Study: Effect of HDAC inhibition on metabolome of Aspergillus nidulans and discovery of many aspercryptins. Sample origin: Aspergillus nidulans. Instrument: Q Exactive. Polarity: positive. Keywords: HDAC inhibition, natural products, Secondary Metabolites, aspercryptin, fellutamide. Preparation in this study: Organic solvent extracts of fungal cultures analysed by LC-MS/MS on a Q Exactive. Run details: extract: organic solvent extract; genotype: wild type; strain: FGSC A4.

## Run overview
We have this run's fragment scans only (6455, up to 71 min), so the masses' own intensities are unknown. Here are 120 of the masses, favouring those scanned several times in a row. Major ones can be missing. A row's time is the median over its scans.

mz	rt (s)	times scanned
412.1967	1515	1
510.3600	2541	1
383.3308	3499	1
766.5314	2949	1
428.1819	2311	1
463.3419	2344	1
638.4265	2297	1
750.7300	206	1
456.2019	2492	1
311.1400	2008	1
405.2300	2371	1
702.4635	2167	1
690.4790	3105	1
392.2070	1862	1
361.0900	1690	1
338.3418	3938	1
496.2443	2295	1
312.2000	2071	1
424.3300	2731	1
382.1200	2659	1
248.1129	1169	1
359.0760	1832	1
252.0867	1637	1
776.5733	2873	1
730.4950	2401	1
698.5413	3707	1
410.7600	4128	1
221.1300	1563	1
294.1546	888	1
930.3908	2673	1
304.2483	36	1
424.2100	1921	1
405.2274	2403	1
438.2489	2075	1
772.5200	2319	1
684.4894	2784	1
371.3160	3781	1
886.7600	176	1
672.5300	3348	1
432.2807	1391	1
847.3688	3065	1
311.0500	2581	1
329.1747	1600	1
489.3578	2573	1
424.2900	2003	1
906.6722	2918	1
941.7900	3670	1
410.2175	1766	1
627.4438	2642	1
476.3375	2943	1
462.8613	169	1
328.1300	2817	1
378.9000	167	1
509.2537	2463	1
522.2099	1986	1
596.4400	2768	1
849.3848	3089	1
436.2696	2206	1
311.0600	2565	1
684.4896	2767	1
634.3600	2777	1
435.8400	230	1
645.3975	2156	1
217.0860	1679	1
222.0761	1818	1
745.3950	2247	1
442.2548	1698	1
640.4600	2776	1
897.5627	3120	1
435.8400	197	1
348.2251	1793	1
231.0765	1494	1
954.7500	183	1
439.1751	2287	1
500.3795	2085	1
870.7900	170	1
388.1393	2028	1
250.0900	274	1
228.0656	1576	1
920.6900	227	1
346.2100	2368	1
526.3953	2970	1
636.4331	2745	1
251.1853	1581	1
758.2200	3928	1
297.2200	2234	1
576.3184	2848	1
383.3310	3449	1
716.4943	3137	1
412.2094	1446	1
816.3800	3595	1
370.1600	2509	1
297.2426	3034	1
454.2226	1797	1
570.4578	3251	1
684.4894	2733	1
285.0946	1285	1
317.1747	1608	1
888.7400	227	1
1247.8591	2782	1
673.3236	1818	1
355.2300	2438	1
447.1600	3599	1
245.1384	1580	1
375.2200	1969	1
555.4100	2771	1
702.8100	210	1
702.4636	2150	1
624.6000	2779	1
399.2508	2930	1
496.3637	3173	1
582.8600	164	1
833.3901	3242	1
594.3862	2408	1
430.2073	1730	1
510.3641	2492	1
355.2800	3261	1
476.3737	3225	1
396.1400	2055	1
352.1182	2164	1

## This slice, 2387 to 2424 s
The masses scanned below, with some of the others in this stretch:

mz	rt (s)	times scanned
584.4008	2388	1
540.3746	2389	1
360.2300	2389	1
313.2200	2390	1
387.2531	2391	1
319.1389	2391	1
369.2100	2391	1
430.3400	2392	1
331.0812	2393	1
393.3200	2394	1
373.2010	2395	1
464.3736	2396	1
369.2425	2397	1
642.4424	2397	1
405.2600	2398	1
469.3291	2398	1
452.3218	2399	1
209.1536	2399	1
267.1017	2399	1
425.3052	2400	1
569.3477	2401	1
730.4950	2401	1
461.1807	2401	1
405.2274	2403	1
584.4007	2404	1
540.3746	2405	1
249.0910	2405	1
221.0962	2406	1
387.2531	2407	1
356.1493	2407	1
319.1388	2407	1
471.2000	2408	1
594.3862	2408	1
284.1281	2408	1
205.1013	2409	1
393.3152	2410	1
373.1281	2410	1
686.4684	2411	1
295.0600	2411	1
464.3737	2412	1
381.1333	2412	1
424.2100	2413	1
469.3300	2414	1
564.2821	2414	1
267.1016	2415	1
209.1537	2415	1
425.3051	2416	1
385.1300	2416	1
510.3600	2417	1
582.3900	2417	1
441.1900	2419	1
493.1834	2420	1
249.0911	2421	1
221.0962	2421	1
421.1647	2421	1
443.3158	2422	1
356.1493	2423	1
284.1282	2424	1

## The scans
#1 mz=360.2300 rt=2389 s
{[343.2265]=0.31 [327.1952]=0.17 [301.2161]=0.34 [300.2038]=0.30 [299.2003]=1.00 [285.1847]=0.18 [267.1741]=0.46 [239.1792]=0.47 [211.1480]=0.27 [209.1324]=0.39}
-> Reads as calcium adduct ion (CaC16H36N2O4+).

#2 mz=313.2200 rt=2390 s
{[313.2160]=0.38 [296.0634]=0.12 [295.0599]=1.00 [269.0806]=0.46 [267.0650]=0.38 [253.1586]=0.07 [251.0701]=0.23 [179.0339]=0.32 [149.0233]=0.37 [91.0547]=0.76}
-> By mass alone: 91.0547 C7H7+. Commonly read as 91.0547 (benzyl or tropylium), though other structures fit.

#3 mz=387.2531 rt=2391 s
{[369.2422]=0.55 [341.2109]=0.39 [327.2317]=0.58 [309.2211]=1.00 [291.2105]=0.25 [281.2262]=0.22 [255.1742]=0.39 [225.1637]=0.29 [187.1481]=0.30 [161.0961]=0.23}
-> Composition C24H35O4+; not identified further.
Annotated peaks:
  369.2422 C24H33O3+ (H2O lost)
  341.2109 C22H29O3+ (C2H6O lost)
  327.2317 C22H31O2+ (C2H4O2 lost)
  309.2211 C22H29O+ (C2H6O3 lost)
  291.2105 C22H27+
  281.2262 C21H29+
  255.1742 C18H23O+
  225.1637 C17H21+
  187.1481 C14H19+
  161.0961 C11H13O+

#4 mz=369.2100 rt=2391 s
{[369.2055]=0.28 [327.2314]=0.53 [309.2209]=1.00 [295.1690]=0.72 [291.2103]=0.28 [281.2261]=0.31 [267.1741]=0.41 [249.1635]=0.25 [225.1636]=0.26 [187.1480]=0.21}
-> No confident match or formula.

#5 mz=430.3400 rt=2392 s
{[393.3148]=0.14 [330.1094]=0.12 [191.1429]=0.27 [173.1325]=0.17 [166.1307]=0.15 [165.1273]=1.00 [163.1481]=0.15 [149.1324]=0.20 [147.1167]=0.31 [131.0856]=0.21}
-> By mass alone: 173.1325 C13H17+, 163.1481 C12H19+, 149.1324 C11H17+, 147.1167 C11H15+, 131.0856 C10H11+.

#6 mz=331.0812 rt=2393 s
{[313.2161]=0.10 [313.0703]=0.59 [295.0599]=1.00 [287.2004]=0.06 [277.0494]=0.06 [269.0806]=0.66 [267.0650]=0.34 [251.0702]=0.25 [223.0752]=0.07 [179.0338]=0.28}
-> Composition C17H15O7+; not identified further.
Annotated peaks:
  313.0703 C17H13O6+ (H2O lost)
  295.0599 C17H11O5+ (2 H2O lost)
  277.0494 C17H9O4+ (3 H2O lost)
  269.0806 C16H13O4+ (CH2O3 lost)
  267.0650 C16H11O4+ (CH2O2 + H2O lost)
  251.0702 C16H11O3+ (CH4O4 lost)
  223.0752 C15H11O2+
  179.0338 C9H7O4+

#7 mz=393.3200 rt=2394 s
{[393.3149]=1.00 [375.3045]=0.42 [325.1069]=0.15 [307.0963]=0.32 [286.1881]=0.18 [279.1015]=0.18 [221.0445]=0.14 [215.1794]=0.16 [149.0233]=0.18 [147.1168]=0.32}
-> By mass alone: 147.1168 C11H15+.

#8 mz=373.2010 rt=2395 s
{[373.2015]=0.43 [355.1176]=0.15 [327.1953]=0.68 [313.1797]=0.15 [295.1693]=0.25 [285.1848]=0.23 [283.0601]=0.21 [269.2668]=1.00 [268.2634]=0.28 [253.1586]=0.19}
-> C22H29O5+; most likely C22H28O5 as [M+H]+. No structure assigned.

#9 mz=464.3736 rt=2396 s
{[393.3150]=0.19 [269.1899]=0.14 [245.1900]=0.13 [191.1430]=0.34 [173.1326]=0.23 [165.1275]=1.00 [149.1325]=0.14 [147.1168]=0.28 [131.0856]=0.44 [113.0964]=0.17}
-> Composition C28H50NO4+; not identified further.
Annotated peaks:
  393.3150 C28H41O+
  245.1900 C17H25O+
  191.1430 C13H19O+
  173.1326 C13H17+
  165.1275 C11H17O+
  149.1325 C11H17+
  147.1168 C11H15+
  131.0856 C10H11+
  113.0964 C7H13O+

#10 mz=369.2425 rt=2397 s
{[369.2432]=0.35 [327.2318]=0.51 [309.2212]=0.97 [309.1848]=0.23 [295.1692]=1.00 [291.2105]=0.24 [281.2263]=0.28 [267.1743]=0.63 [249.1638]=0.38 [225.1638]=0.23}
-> Reads as calcium adduct ion (CaC16H38N2O3Na+).

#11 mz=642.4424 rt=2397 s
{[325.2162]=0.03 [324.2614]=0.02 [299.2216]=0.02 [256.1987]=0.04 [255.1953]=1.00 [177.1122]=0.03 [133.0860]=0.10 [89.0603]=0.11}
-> C31H64NO12+; most likely C31H60O12 as [M+NH4]+. No structure assigned.
Annotated peaks:
  255.1953 C15H27O3+
  133.0860 C6H13O3+
  89.0603 C4H9O2+

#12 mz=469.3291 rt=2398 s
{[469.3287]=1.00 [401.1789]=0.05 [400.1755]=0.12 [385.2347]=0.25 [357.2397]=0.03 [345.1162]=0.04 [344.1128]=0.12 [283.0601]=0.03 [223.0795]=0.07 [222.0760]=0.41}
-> C28H46NaO4+; most likely C28H46O4 as [M+Na]+. No structure assigned.

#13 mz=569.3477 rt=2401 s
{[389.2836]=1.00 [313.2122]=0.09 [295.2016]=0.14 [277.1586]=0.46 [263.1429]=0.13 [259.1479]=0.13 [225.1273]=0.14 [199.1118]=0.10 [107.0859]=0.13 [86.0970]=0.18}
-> Mass differences fit C6H12O6 to 389.2836. By mass alone: 107.0859 C8H11+, 86.0970 C5H12N+.

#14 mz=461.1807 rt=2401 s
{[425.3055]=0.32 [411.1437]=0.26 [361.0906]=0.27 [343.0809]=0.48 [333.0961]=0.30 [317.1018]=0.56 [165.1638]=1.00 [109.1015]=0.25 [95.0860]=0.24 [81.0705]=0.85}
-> Best ion formula, uncertain: C24H29O9+.
Annotated peaks:
  411.1437 C23H23O7+
  343.0809 C18H15O7+
  317.1018 C17H17O6+
  165.1638 C12H21+
  109.1015 C8H13+
  95.0860 C7H11+
  81.0705 C6H9+

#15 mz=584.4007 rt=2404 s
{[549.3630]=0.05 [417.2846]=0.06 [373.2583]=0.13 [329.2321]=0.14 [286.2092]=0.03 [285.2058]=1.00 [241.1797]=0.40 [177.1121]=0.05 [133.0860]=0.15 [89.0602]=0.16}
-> Best ion formula, uncertain: C28H58NO11+.
Annotated peaks:
  549.3630 C28H53O10+ (H2O + NH3 lost)
  285.2058 C16H29O4+
  241.1797 C14H25O3+
  177.1121 C8H17O4+
  133.0860 C6H13O3+
  89.0602 C4H9O2+

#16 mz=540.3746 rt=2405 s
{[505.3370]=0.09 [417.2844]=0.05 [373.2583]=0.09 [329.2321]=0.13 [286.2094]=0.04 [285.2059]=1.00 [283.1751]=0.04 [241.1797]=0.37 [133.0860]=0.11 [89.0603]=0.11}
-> C26H54NO10+; most likely C26H50O10 as [M+NH4]+. No structure assigned.
Annotated peaks:
  505.3370 C26H49O9+ (H2O + NH3 lost)
  285.2059 C16H29O4+
  241.1797 C14H25O3+
  133.0860 C6H13O3+
  89.0603 C4H9O2+

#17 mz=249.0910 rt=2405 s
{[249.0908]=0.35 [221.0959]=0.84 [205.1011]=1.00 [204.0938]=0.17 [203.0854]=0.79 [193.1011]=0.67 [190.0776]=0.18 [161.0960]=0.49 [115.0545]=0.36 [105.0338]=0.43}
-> Composition C17H13O2+; not identified further.
Annotated peaks:
  249.0908 C17H13O2+ (precursor)
  221.0959 C16H13O+ (CO lost)
  205.1011 C16H13+ (CO2 lost)
  204.0938 C16H12+•
  203.0854 C16H11+ (CH2O2 lost)
  193.1011 C15H13+ (C2O2 lost)
  190.0776 C15H10+•
  115.0545 C9H7+
  105.0338 C7H5O+

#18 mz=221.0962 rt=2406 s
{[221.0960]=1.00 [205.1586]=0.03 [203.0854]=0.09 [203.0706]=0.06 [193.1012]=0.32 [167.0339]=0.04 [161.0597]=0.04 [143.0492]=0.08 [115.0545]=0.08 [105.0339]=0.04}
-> C16H13O+; most likely C16H12O as [M+H]+. No structure assigned.
Annotated peaks:
  221.0960 C16H13O+ (precursor)
  203.0854 C16H11+ (H2O lost)
  193.1012 C15H13+ (CO lost)
  143.0492 C10H7O+ (C6H6 lost)
  115.0545 C9H7+
  105.0339 C7H5O+
Chance of each structure for C16H12O [M+H]+:
  2,5-diphenylfuran, c1ccc(-c2ccc(-c3ccccc3)o2)cc1 (46%)
  not listed (54%)

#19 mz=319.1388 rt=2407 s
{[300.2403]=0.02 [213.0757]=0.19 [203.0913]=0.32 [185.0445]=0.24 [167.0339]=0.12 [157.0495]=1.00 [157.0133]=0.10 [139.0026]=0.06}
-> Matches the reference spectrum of Acetyltriethyl citrate. Formula C14H22O8, ion [M+H]+, structure CCOC(=O)CC(CC(=O)OCC)(OC(C)=O)C(=O)OCC.
Annotated peaks:
  213.0757 C10H13O5+
  203.0913 C9H15O5+
  185.0445 C8H9O5+
  167.0339 C8H7O4+
  157.0495 C7H9O4+
  157.0133 C6H5O5+

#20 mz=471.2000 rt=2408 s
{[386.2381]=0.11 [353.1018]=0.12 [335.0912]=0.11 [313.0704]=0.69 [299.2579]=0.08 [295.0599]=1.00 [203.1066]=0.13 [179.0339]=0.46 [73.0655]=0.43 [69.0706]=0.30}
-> C26H31O8+; most likely C26H30O8 as [M+H]+. No structure assigned.
Annotated peaks:
  353.1018 C20H17O6+
  313.0704 C17H13O6+
  295.0599 C17H11O5+
  203.1066 C13H15O2+
  179.0339 C9H7O4+
  73.0655 C4H9O+
  69.0706 C5H9+

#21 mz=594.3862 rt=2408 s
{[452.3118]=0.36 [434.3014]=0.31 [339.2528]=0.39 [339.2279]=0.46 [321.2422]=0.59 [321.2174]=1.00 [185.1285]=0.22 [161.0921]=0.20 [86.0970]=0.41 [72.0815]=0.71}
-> C30H52N5O7+; most likely C30H51N5O7 as [M+H]+. No structure assigned.
Annotated peaks:
  452.3118 C24H42N3O5+
  434.3014 C24H40N3O4+
  339.2279 C18H31N2O4+
  321.2422 C20H33O3+
  321.2174 C18H29N2O3+
  185.1285 C9H17N2O2+
  161.0921 C6H13N2O3+
  86.0970 C5H12N+
  72.0815 C4H10N+
Chance of each structure for C30H51N5O7 [M+H]+:
  CCCCCC=CCC1CC(=O)NCC(=O)NC(C(C)C)C(=O)NC(CC(C)C)C(=O)NC(C)C(=O)NC(C)C(=O)O1 (in silico) (12%)
  not listed (88%)

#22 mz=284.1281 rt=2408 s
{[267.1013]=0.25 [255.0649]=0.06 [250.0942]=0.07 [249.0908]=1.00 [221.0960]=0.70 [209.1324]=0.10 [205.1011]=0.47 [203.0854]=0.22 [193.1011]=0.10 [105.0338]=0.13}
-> Composition C17H18NO3+; not identified further.
Annotated peaks:
  267.1013 C17H15O3+ (NH3 lost)
  249.0908 C17H13O2+ (H2O + NH3 lost)
  221.0960 C16H13O+ (CH5NO2 lost)
  209.1324 C16H17+ (CHNO3 lost)
  205.1011 C16H13+ (CH5NO3 lost)
  203.0854 C16H11+
  193.1011 C15H13+ (C2H5NO3 lost)
  105.0338 C7H5O+

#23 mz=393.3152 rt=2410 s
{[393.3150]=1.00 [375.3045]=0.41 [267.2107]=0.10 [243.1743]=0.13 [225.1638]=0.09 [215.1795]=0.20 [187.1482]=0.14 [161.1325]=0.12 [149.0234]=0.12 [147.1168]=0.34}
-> Best ion formula, uncertain: C28H41O+.
Annotated peaks:
  393.3150 C28H41O+ (precursor)
  375.3045 C28H39+ (H2O lost)
  267.2107 C20H27+
  243.1743 C17H23O+
  225.1638 C17H21+
  215.1795 C16H23+
  187.1482 C14H19+
  161.1325 C12H17+
  147.1168 C11H15+

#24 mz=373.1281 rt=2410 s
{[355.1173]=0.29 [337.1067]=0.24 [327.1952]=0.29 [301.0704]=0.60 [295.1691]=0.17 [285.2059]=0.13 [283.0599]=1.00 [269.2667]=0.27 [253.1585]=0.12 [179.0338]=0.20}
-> C20H21O7+; most likely C20H20O7 as [M+H]+. No structure assigned.
Annotated peaks:
  355.1173 C20H19O6+ (H2O lost)
  337.1067 C20H17O5+ (2 H2O lost)
  301.0704 C16H13O6+ (C4H8O lost)
  283.0599 C16H11O5+ (C4H10O2 lost)
  179.0338 C9H7O4+

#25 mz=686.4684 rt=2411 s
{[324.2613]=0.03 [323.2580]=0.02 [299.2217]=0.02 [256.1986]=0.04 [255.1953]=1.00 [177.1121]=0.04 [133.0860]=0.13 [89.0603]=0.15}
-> C33H68NO13+; most likely C33H64O13 as [M+NH4]+. No structure assigned.
Annotated peaks:
  255.1953 C15H27O3+
  133.0860 C6H13O3+
  89.0603 C4H9O2+
Chance of each structure for C33H64O13 [M+NH4]+:
  CC(=O)CCCCCCCCCCC(=O)OCCOCCOCCOCCOCCOCCOCCOCCOCCOCCO (in silico) (13%)
  not listed (87%)

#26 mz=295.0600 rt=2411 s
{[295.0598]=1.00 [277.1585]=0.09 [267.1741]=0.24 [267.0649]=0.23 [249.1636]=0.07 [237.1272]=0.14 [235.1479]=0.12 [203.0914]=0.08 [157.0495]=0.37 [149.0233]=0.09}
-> Best ion formula, uncertain: C17H11O5+.

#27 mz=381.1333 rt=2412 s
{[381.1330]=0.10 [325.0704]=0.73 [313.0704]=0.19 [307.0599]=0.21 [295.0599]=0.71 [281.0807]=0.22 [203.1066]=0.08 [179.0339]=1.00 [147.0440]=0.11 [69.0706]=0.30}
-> Composition C22H21O6+; not identified further.
Annotated peaks:
  381.1330 C22H21O6+ (precursor)
  325.0704 C18H13O6+ (C4H8 lost)
  313.0704 C17H13O6+ (C5H8 lost)
  307.0599 C18H11O5+ (C4H10O lost)
  295.0599 C17H11O5+ (C5H10O lost)
  281.0807 C17H13O4+
  203.1066 C13H15O2+
  179.0339 C9H7O4+
  147.0440 C9H7O2+
  69.0706 C5H9+

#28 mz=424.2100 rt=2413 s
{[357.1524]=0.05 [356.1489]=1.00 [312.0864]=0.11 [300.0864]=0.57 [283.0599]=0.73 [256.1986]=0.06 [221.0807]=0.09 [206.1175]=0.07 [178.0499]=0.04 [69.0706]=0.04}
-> Best ion formula, uncertain: C25H30NO5+.
Annotated peaks:
  356.1489 C20H22NO5+ (C5H8 lost)
  312.0864 C17H14NO5+
  300.0864 C16H14NO5+
  283.0599 C16H11O5+
  221.0807 C12H13O4+
  206.1175 C12H16NO2+
  178.0499 C9H8NO3+
  69.0706 C5H9+

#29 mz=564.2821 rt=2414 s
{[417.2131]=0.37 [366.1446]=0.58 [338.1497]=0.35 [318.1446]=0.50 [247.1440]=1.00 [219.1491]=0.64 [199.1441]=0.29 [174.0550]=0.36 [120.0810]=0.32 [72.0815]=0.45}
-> C30H38N5O6+; most likely C30H37N5O6 as [M+H]+. No structure assigned.
Annotated peaks:
  417.2131 C21H29N4O5+
  366.1446 C20H20N3O4+
  338.1497 C19H20N3O3+
  318.1446 C16H20N3O4+
  247.1440 C14H19N2O2+
  219.1491 C13H19N2O+
  199.1441 C10H19N2O2+
  174.0550 C10H8NO2+
  120.0810 C8H10N+
  72.0815 C4H10N+

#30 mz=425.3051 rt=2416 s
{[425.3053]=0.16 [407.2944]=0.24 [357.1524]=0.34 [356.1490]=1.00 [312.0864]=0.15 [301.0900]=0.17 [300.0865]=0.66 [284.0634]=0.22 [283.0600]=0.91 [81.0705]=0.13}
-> Composition C28H41O3+; not identified further. This scan alone may not settle the call. Much of the strong signal is not assigned to this ion.

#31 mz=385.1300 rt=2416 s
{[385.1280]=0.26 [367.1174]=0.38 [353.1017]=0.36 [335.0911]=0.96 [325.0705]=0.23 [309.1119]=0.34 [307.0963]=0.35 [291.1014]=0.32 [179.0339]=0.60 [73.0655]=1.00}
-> Candidate ion formulas, none certain: C21H21O7+, score 0.75. Assuming C21H21O7+: assigned product ions: 367.1174 C21H19O6+, 353.1017 C20H17O6+, 335.0911 C20H15O5+, 325.0705 C18H13O6+, 309.1119 C19H17O4+, 307.0963 C19H15O4+, 291.1014 C19H15O3+, 179.0339 C9H7O4+, 73.0655 C4H9O+.

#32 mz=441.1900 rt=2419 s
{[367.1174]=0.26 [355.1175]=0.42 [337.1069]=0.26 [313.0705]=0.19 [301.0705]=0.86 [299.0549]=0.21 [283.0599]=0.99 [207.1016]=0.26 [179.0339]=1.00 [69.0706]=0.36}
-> C25H29O7+; most likely C25H28O7 as [M+H]+. No structure assigned.
Annotated peaks:
  367.1174 C21H19O6+ (C4H10O lost)
  355.1175 C20H19O6+ (C5H10O lost)
  337.1069 C20H17O5+
  313.0705 C17H13O6+
  301.0705 C16H13O6+
  299.0549 C16H11O6+
  283.0599 C16H11O5+
  207.1016 C12H15O3+
  179.0339 C9H7O4+
  69.0706 C5H9+

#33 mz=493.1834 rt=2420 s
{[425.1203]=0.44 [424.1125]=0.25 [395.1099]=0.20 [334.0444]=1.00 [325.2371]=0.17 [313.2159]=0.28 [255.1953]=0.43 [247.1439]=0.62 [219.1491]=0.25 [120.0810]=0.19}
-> Mass differences fit C5H8 to 425.1203. By mass alone: 120.0810 C8H10N+. Commonly read as 120.0810 (phenylalanine immonium), though other structures fit. Candidate ion formulas, none certain: C24H33N2O5S2+, score 0.24.

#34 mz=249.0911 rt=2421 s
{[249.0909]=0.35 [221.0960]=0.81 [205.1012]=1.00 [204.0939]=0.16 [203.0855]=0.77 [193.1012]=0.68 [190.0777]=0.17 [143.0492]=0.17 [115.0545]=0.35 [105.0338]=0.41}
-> Composition C17H13O2+; not identified further.
Annotated peaks:
  249.0909 C17H13O2+ (precursor)
  221.0960 C16H13O+ (CO lost)
  205.1012 C16H13+ (CO2 lost)
  204.0939 C16H12+•
  203.0855 C16H11+ (CH2O2 lost)
  193.1012 C15H13+ (C2O2 lost)
  190.0777 C15H10+•
  143.0492 C10H7O+
  115.0545 C9H7+
  105.0338 C7H5O+

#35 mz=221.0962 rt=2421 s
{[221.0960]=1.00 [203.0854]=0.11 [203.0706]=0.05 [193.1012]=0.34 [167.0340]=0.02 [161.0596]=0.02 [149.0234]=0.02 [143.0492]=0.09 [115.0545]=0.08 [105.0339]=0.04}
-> Composition C16H13O+; not identified further.
Annotated peaks:
  221.0960 C16H13O+ (precursor)
  203.0854 C16H11+ (H2O lost)
  193.1012 C15H13+ (CO lost)
  143.0492 C10H7O+ (C6H6 lost)
  115.0545 C9H7+
  105.0339 C7H5O+

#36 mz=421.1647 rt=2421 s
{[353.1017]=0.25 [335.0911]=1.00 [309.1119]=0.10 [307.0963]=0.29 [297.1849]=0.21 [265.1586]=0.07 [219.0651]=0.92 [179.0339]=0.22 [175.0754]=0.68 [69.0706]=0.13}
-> Composition C25H25O6+; not identified further.
Annotated peaks:
  353.1017 C20H17O6+ (C5H8 lost)
  335.0911 C20H15O5+ (C5H10O lost)
  309.1119 C19H17O4+
  307.0963 C19H15O4+
  265.1586 C19H21O+
  219.0651 C12H11O4+
  179.0339 C9H7O4+
  175.0754 C11H11O2+
  69.0706 C5H9+

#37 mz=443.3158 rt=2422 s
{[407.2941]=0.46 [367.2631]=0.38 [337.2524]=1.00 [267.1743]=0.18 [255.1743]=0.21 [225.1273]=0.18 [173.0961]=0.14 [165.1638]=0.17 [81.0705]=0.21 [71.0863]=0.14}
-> Composition C28H43O4+; not identified further.
Annotated peaks:
  407.2941 C28H39O2+ (2 H2O lost)
  367.2631 C25H35O2+ (C3H8O2 lost)
  337.2524 C24H33O+
  267.1743 C19H23O+
  255.1743 C18H23O+
  225.1273 C16H17O+
  173.0961 C12H13O+
  165.1638 C12H21+
  81.0705 C6H9+
  71.0863 C5H11+

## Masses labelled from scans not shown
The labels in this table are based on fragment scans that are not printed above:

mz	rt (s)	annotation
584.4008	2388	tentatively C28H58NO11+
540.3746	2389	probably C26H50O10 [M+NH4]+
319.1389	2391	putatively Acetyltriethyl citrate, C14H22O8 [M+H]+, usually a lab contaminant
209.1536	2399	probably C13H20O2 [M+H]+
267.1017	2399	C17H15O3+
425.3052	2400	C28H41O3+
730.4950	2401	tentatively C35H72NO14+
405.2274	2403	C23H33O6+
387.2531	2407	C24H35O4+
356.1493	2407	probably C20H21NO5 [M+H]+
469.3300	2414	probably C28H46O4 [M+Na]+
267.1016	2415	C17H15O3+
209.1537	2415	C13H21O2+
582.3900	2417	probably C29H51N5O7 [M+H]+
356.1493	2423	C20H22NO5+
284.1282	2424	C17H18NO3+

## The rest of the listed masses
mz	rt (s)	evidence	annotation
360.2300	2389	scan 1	probably a calcium adduct ion
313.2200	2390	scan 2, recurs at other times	unassigned (perhaps background, or a peak's tail)
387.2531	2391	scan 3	C24H35O4+
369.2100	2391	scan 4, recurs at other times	unassigned (perhaps background, or a peak's tail)
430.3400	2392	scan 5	unassigned
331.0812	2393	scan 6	C17H15O7+
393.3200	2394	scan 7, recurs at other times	unassigned (perhaps background, or a peak's tail)
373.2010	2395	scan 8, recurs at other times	probably C22H28O5 [M+H]+ (perhaps background, or a peak's tail)
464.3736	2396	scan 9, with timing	probably [M+NH4]+ of the molecule that gives 469.3291 (C28H46O4)
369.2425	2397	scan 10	probably a calcium adduct ion
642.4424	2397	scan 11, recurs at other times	probably C31H60O12 [M+NH4]+ (perhaps background, or a peak's tail)
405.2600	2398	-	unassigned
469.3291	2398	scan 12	probably C28H46O4 [M+Na]+
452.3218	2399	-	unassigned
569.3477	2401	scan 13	unassigned
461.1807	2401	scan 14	tentatively C24H29O9+
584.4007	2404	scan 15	tentatively C28H58NO11+
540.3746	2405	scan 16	probably C26H50O10 [M+NH4]+
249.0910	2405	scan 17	C17H13O2+
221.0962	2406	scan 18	probably C16H12O [M+H]+
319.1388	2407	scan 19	putatively Acetyltriethyl citrate, C14H22O8 [M+H]+, usually a lab contaminant
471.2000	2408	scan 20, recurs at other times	probably C26H30O8 [M+H]+ (perhaps background, or a peak's tail)
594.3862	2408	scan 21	probably C30H51N5O7 [M+H]+
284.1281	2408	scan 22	C17H18NO3+
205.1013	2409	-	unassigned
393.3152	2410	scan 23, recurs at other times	tentatively C28H41O+ (perhaps background, or a peak's tail)
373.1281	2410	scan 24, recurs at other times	probably C20H20O7 [M+H]+ (perhaps background, or a peak's tail)
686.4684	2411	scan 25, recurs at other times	probably C33H64O13 [M+NH4]+ (perhaps background, or a peak's tail)
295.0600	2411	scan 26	tentatively C17H11O5+
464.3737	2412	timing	probably [M+NH4]+ of the molecule that gives 469.3300 (C28H46O4)
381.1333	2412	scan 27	C22H21O6+
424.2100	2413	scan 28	tentatively C25H30NO5+
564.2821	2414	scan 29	probably C30H37N5O6 [M+H]+
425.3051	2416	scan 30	probably C28H41O3+ (the spectrum may be mixed)
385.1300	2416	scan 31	unassigned
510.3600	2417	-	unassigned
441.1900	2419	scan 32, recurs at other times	probably C25H28O7 [M+H]+ (perhaps background, or a peak's tail)
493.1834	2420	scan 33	unassigned
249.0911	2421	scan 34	C17H13O2+
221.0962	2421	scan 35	C16H13O+
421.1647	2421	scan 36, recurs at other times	C25H25O6+ (perhaps background, or a peak's tail)
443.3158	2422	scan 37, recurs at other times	C28H43O4+ (perhaps background, or a peak's tail)

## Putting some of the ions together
- At 2398 s, 2 masses probably come from one molecule, C28H46O4: 469.3291 [M+Na]+ and 464.3736 [M+NH4]+.
- At 2414 s, 2 masses probably come from one molecule, C28H46O4: 469.3300 [M+Na]+ and 464.3737 [M+NH4]+.